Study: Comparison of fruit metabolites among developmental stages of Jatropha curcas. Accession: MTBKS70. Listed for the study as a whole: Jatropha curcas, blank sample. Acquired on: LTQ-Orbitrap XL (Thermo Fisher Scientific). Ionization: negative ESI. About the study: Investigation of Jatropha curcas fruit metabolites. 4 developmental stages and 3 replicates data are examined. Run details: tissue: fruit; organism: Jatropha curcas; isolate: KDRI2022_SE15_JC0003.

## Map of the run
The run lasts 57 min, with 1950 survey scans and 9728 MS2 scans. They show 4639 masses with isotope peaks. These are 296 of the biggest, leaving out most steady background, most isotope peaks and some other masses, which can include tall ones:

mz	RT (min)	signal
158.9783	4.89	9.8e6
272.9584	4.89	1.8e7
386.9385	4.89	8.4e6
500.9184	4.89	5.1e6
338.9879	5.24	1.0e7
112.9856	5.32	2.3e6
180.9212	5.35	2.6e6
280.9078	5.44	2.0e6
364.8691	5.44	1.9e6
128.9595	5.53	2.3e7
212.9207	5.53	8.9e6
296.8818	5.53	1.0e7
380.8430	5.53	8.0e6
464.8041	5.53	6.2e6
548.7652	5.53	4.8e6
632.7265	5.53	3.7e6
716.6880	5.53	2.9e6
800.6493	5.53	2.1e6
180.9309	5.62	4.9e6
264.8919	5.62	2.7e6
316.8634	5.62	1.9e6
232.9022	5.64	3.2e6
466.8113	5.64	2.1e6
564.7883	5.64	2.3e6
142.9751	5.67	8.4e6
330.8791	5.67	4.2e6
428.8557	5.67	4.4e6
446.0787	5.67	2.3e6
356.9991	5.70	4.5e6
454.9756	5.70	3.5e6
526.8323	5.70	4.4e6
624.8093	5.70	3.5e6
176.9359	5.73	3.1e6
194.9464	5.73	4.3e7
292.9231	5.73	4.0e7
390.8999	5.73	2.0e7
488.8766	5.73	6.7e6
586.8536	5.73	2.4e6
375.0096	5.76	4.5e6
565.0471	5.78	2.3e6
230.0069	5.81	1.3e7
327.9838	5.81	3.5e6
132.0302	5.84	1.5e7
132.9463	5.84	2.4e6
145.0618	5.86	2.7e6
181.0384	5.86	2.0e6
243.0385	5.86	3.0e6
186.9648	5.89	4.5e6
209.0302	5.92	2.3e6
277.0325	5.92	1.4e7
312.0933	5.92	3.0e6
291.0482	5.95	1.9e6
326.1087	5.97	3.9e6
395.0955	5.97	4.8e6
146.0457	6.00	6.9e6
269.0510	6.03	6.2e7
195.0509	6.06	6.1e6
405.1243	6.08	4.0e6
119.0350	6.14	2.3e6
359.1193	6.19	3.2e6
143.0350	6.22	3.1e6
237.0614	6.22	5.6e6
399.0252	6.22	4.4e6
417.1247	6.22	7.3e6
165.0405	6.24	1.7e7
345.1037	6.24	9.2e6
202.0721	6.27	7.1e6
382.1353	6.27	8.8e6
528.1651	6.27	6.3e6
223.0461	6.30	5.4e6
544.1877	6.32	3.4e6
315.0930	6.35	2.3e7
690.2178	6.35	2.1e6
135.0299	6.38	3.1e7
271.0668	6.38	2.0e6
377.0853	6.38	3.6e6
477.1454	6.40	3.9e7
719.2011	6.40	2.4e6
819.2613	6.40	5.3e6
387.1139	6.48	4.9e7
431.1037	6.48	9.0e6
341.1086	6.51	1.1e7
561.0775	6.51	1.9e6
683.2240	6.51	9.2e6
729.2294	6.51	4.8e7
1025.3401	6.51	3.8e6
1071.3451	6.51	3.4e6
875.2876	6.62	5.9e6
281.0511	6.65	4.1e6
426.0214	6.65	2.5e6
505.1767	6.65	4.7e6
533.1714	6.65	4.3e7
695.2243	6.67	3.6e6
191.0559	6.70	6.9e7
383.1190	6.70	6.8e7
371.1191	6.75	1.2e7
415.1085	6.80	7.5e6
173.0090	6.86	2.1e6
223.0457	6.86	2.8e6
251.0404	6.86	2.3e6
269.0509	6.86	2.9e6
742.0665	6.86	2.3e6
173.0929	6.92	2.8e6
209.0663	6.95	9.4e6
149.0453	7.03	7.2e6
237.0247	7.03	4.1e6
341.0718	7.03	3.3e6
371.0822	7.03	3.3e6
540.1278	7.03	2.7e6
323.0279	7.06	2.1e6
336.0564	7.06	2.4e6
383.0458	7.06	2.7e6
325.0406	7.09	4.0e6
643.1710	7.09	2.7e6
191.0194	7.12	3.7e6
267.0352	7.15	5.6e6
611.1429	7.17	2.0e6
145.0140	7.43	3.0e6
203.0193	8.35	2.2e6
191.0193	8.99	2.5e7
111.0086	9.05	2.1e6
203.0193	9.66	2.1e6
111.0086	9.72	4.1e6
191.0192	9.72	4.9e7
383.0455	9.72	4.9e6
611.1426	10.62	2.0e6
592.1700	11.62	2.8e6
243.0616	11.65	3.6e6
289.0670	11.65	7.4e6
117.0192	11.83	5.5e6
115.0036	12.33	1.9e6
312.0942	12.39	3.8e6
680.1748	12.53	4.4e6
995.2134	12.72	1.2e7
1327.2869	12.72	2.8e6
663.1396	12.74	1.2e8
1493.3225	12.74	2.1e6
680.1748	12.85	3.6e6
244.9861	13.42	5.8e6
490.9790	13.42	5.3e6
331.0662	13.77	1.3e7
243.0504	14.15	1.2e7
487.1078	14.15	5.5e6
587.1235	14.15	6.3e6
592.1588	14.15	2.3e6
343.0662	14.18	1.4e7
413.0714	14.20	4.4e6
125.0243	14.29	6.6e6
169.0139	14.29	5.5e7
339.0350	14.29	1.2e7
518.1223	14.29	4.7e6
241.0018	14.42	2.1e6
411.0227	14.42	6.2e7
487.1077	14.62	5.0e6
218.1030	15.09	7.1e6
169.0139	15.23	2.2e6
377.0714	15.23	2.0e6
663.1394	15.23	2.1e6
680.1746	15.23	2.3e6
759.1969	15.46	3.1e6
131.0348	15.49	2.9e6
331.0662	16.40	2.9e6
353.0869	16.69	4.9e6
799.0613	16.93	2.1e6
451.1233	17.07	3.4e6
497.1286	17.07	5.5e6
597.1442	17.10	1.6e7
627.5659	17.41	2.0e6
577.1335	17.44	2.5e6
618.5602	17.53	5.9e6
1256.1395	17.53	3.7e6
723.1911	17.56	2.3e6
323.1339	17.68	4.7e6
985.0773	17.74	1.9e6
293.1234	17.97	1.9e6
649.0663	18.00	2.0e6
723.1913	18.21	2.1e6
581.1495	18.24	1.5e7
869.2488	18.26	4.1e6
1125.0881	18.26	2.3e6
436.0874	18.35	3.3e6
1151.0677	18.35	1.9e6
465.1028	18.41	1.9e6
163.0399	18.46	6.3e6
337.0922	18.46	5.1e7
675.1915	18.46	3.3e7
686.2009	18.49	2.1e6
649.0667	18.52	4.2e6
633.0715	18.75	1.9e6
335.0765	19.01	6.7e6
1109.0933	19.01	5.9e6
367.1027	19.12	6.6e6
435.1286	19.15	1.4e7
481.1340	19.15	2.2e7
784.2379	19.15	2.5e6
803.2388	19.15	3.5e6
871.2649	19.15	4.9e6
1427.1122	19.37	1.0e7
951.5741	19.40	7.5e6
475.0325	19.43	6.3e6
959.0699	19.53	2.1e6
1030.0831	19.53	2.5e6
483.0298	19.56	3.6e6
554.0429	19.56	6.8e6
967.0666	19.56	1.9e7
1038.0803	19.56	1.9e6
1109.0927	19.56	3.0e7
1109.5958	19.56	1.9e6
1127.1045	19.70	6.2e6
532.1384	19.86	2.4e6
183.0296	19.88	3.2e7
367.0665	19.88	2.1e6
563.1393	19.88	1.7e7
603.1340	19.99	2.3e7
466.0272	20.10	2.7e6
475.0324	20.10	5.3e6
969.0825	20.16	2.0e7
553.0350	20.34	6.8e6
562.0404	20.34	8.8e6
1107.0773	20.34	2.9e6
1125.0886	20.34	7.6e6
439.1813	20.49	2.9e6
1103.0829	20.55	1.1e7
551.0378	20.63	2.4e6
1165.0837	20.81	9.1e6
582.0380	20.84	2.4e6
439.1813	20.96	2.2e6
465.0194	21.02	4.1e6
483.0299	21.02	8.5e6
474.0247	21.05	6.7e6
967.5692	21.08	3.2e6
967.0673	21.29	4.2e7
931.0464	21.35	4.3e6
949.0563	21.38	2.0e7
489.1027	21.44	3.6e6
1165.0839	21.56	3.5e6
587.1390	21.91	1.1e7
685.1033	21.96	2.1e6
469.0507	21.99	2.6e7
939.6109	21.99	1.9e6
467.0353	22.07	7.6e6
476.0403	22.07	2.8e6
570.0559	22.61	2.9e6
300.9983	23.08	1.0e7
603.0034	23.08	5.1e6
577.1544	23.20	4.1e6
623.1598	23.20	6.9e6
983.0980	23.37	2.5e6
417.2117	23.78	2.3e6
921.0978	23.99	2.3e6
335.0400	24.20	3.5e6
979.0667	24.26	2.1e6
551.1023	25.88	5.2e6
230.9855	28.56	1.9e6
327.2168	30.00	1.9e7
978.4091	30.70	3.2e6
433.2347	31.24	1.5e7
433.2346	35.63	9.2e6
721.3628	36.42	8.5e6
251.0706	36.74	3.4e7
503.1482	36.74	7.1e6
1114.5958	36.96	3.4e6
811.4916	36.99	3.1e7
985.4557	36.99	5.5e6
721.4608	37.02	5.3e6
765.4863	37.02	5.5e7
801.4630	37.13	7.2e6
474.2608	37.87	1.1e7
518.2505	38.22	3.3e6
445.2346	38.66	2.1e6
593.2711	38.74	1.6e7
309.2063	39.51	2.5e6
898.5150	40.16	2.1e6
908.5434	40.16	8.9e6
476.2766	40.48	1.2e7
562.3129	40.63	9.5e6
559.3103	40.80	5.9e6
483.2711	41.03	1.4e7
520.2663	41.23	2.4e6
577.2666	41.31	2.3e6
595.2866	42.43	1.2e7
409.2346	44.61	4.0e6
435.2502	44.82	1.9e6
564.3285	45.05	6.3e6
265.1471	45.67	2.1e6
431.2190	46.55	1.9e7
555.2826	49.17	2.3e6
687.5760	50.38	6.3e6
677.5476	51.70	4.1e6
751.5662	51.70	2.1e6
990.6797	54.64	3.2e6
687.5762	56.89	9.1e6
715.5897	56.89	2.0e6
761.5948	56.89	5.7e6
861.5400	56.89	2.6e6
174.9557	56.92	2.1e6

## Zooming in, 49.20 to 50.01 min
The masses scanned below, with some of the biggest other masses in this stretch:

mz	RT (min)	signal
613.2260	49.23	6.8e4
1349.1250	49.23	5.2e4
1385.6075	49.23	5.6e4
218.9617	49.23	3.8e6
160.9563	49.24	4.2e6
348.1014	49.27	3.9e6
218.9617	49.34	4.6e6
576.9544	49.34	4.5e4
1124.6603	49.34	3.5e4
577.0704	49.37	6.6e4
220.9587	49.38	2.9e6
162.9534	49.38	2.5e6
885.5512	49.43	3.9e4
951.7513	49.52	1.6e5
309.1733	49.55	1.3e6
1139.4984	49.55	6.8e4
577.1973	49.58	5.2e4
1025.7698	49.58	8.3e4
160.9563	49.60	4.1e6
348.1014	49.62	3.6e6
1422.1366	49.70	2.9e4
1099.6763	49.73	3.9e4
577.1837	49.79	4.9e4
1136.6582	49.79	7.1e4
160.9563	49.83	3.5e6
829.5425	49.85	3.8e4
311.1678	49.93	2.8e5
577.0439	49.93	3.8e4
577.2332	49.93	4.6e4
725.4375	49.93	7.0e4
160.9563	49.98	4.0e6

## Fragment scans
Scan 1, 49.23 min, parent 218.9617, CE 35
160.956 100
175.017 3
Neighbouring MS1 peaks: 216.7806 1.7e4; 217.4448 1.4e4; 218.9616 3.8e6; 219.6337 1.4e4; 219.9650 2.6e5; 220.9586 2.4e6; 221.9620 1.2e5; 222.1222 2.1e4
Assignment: The ion is C8H5Cl2O3-. Likely class: Benzene and substituted derivatives.
Fragment ions: 160.956 C6H3Cl2O- (C2H2O2 lost)

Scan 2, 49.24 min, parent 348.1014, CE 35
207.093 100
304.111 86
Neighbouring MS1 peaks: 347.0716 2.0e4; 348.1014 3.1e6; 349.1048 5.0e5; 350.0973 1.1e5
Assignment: [M-H]- of C16H19N3O4S; a weak lead is Ampicillin, CC1(C)SC2C(NC(=O)C(N)c3ccccc3)C(=O)N2C1C(=O)O or something close to it. This scan alone may not settle the call.
Fragment ions: 207.093 C14H11N2- | 304.111 C15H18N3O2S- (CO2 lost)

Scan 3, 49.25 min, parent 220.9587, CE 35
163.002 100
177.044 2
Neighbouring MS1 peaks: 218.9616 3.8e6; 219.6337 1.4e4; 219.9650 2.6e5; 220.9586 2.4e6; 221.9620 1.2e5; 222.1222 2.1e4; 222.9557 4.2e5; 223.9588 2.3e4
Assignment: The ion is C8H5Cl2O3-. The selected precursor is its M+2 isotope peak.

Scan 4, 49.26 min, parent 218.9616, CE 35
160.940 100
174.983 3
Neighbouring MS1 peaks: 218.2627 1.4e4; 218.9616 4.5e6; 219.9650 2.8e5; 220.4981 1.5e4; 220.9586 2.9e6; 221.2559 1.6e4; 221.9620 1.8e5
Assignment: The ion is C8H5Cl2O3-. This scan alone may not settle the call. Much of the strong signal is not assigned to this ion.

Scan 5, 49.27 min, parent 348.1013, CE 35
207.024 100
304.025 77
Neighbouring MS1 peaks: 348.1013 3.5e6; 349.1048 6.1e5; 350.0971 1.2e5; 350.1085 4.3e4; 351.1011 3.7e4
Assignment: [M-H]- of C16H19N3O4S; a weak lead is Ampicillin, CC1(C)SC2C(NC(=O)C(N)c3ccccc3)C(=O)N2C1C(=O)O or something close to it. This scan alone may not settle the call.
Fragment ions: 207.024 C9H7N2O2S-

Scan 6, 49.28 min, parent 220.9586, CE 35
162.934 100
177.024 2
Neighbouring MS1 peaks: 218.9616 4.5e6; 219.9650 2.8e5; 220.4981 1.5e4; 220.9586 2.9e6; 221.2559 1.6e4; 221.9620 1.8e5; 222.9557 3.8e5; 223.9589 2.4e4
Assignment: Best ion formula, uncertain: C8H5Cl2O3-. The selected precursor is its M+2 isotope peak.

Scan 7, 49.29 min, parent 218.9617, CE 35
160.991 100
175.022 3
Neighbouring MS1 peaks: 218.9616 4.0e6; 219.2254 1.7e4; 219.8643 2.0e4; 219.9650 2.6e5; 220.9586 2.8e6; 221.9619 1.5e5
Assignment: Best ion formula, uncertain: C8H5Cl2O3-. This scan alone may not settle the call. Much of the strong signal is not assigned to this ion.

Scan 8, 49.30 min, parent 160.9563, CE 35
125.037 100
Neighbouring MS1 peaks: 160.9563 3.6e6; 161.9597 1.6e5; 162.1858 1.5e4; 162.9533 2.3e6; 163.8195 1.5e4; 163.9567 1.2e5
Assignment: Best ion formula, uncertain: C6H3Cl2O-. Possibly formed in the source. Much of the strong signal is not assigned to this ion.

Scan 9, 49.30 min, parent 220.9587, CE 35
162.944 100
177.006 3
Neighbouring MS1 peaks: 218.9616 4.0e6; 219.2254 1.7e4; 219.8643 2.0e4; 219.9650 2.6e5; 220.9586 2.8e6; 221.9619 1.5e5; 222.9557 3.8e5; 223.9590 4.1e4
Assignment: The ion is C8H5Cl2O3-. The selected precursor is its M+2 isotope peak.

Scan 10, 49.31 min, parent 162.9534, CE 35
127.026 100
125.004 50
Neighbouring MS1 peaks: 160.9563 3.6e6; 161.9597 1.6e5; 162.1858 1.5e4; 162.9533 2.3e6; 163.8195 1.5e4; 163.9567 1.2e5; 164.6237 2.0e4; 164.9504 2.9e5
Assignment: Likely inorganic or metal-containing ion. This scan alone may not settle the call.

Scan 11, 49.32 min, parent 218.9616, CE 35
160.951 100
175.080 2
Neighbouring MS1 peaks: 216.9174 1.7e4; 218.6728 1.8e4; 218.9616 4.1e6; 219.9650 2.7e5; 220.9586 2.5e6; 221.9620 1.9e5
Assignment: The ion is C8H5Cl2O3-. This scan alone may not settle the call. Much of the strong signal is not assigned to this ion.

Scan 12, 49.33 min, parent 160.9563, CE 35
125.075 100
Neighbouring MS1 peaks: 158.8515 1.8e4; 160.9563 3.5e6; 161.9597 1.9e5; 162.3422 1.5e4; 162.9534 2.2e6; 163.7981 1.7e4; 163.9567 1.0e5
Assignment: Best ion formula, uncertain: C6H3Cl2O-. Possibly formed in the source. Much of the strong signal is not assigned to this ion.

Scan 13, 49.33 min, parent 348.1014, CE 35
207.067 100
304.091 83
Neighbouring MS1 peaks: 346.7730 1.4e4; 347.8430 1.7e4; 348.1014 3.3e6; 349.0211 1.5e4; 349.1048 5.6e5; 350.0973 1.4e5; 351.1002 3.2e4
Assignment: [M-H]- of C16H19N3O4S; a weak lead is Ampicillin, CC1(C)SC2C(NC(=O)C(N)c3ccccc3)C(=O)N2C1C(=O)O or something close to it. This scan alone may not settle the call.
Fragment ions: 207.067 C11H11O4-

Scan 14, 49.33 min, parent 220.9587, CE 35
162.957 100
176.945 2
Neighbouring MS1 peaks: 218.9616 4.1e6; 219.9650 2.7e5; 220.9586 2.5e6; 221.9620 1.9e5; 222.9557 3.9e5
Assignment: The ion is C8H5Cl2O3-. The selected precursor is its M+2 isotope peak.

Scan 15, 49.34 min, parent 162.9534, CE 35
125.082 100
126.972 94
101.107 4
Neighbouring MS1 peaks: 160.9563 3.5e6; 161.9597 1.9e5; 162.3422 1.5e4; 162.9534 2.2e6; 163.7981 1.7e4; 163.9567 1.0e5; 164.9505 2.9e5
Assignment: Likely inorganic or metal-containing ion. This scan alone may not settle the call.

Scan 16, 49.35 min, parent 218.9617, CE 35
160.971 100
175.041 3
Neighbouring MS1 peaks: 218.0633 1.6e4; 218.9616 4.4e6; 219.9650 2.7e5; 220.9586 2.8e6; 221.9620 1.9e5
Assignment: Best ion formula, uncertain: C8H5Cl2O3-. Much of the strong signal is not assigned to this ion.

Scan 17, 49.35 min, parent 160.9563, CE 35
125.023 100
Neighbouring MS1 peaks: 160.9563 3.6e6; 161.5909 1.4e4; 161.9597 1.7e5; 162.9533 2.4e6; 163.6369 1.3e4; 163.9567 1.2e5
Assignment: Best ion formula, uncertain: C6H3Cl2O-. Possibly formed in the source. Much of the strong signal is not assigned to this ion.

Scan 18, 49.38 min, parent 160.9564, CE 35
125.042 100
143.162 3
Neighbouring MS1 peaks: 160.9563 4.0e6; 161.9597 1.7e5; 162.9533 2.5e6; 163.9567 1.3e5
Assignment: Best ion formula, uncertain: C6H3Cl2O-. Possibly formed in the source. Much of the strong signal is not assigned to this ion.

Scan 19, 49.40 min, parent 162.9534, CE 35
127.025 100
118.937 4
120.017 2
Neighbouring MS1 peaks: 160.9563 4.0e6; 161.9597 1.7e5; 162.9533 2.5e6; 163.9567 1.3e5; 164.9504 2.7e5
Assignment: Likely inorganic or metal-containing ion. This scan alone may not settle the call.

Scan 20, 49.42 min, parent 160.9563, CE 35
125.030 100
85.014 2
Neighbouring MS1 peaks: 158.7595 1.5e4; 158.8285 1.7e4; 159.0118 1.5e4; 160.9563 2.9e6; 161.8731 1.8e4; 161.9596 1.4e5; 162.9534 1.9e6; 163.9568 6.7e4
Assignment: The ion is C6H3Cl2O-. Possibly formed in the source. Much of the strong signal is not assigned to this ion.

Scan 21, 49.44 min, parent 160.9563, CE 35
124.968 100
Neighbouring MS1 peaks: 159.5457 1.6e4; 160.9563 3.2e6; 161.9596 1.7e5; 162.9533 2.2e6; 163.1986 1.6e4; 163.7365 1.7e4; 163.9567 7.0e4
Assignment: The ion is C6H3Cl2O-. Possibly formed in the source. Much of the strong signal is not assigned to this ion.

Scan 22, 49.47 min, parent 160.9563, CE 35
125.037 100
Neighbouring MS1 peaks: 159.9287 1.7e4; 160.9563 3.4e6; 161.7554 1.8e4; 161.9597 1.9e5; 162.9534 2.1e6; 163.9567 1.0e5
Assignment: Best ion formula, uncertain: C6H3Cl2O-. Possibly formed in the source. Much of the strong signal is not assigned to this ion.

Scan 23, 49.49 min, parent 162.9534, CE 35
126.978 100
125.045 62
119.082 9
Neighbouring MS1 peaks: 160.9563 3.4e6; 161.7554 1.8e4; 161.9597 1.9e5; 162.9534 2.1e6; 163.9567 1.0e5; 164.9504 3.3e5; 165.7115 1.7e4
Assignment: Likely inorganic or metal-containing ion. This scan alone may not settle the call.

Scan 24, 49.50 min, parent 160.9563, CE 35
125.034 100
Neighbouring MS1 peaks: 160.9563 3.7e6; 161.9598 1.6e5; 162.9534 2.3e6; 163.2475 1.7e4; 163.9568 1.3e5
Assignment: The ion is C6H3Cl2O-. Possibly formed in the source. Much of the strong signal is not assigned to this ion.

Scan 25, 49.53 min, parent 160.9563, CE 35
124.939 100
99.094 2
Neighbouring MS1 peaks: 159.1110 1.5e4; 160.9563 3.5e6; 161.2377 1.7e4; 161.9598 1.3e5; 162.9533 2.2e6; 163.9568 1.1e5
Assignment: The ion is C6H3Cl2O-. Possibly formed in the source. Much of the strong signal is not assigned to this ion.

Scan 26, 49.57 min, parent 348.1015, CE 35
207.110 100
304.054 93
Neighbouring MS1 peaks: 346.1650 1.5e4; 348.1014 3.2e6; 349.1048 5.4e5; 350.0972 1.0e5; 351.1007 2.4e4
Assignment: Best ion formula, uncertain: C16H18N3O4S-. This scan alone may not settle the call.

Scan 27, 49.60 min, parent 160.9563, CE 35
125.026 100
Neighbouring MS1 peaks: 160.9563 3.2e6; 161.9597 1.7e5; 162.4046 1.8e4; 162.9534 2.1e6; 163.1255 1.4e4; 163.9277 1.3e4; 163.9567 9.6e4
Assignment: The ion is C6H3Cl2O-. Possibly formed in the source. Much of the strong signal is not assigned to this ion.

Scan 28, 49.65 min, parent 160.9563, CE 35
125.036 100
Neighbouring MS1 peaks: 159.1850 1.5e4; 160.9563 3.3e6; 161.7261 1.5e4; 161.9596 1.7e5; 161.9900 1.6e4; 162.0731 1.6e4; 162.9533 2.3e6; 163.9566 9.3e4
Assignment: Best ion formula, uncertain: C6H3Cl2O-. Possibly formed in the source. Much of the strong signal is not assigned to this ion.

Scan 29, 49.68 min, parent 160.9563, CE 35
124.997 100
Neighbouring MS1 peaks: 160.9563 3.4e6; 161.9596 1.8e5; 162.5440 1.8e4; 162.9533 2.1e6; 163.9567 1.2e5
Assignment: Best ion formula, uncertain: C6H3Cl2O-. Possibly formed in the source. Much of the strong signal is not assigned to this ion.

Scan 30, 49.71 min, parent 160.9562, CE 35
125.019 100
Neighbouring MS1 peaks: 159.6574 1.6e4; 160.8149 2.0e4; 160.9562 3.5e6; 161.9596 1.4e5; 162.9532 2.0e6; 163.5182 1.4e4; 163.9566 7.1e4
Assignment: Best ion formula, uncertain: C6H3Cl2O-. Possibly formed in the source. Much of the strong signal is not assigned to this ion.

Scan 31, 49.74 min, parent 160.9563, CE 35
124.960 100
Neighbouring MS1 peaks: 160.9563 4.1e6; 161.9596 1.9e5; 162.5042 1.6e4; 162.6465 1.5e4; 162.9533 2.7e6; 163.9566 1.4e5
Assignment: Likely inorganic or metal-containing ion.

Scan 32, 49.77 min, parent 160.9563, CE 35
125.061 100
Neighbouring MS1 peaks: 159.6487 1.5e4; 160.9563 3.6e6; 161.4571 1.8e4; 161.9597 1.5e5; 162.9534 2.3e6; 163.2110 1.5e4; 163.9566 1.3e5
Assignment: Best ion formula, uncertain: C6H3Cl2O-. Possibly formed in the source. Much of the strong signal is not assigned to this ion.

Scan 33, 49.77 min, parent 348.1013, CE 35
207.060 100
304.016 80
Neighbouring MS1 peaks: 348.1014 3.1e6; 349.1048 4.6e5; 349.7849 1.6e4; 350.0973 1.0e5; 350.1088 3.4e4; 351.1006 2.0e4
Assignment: [M-H]- of C16H19N3O4S; a weak lead is Ampicillin, CC1(C)SC2C(NC(=O)C(N)c3ccccc3)C(=O)N2C1C(=O)O or something close to it.
Fragment ions: 207.060 C10H11N2OS-
Chance of each structure for C16H19N3O4S [M-H]-: 0.32 Ampicillin, CC1(C)SC2C(NC(=O)C(N)c3ccccc3)C(=O)N2C1C(=O)O | 0.68 not listed

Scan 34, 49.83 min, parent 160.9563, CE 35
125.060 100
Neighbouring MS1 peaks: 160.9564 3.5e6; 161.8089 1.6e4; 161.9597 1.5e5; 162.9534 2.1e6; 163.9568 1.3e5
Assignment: Best ion formula, uncertain: C6H3Cl2O-. Possibly formed in the source. Much of the strong signal is not assigned to this ion.

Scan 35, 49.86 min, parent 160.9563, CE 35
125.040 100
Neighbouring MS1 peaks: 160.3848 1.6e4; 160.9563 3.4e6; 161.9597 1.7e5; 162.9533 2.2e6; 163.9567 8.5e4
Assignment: The ion is C6H3Cl2O-. Possibly formed in the source. Much of the strong signal is not assigned to this ion.

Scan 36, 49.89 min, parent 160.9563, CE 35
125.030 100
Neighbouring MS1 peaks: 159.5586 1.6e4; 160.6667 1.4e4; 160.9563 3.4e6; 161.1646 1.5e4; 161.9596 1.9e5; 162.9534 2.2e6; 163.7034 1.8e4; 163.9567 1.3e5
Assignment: The ion is C6H3Cl2O-. Possibly formed in the source. Much of the strong signal is not assigned to this ion.

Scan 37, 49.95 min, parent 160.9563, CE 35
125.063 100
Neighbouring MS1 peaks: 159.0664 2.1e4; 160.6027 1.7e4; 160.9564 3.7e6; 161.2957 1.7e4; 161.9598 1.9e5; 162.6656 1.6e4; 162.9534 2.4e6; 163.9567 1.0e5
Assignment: Best ion formula, uncertain: C6H3Cl2O-. Possibly formed in the source. Much of the strong signal is not assigned to this ion.

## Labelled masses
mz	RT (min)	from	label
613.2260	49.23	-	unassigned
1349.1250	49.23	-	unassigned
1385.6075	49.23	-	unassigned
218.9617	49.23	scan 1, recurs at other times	C8H5Cl2O3- (perhaps background, or a peak's tail)
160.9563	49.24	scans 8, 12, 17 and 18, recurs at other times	tentatively C6H3Cl2O- (the spectrum may be mixed) (perhaps background, or a peak's tail)
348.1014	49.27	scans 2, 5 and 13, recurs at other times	tentatively Ampicillin or an isomer, C16H19N3O4S [M-H]- (perhaps background, or a peak's tail)
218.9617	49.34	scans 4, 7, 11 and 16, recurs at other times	probably C8H5Cl2O3- (the spectrum may be mixed) (perhaps background, or a peak's tail)
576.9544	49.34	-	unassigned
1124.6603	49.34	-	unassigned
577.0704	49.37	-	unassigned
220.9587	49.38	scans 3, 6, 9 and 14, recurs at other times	perhaps an isotope peak of C8H5Cl2O3- (perhaps background, or a peak's tail)
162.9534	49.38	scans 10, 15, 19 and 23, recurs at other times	probably an inorganic or metal-containing ion (perhaps background, or a peak's tail)
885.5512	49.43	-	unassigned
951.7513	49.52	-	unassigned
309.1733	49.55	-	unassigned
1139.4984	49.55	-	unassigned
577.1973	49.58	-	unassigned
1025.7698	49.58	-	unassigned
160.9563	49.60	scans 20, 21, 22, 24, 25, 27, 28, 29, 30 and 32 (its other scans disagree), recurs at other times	probably C6H3Cl2O- (the spectrum may be mixed) (perhaps background, or a peak's tail)
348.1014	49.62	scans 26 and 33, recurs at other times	tentatively Ampicillin or an isomer, C16H19N3O4S [M-H]- (perhaps background, or a peak's tail)
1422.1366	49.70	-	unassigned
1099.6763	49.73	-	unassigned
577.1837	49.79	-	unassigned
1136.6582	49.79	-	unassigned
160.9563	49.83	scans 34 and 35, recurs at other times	tentatively C6H3Cl2O- (the spectrum may be mixed) (perhaps background, or a peak's tail)
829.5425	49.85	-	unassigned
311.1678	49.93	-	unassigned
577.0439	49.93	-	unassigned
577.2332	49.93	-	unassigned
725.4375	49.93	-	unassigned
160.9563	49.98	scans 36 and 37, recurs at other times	probably C6H3Cl2O- (the spectrum may be mixed) (perhaps background, or a peak's tail)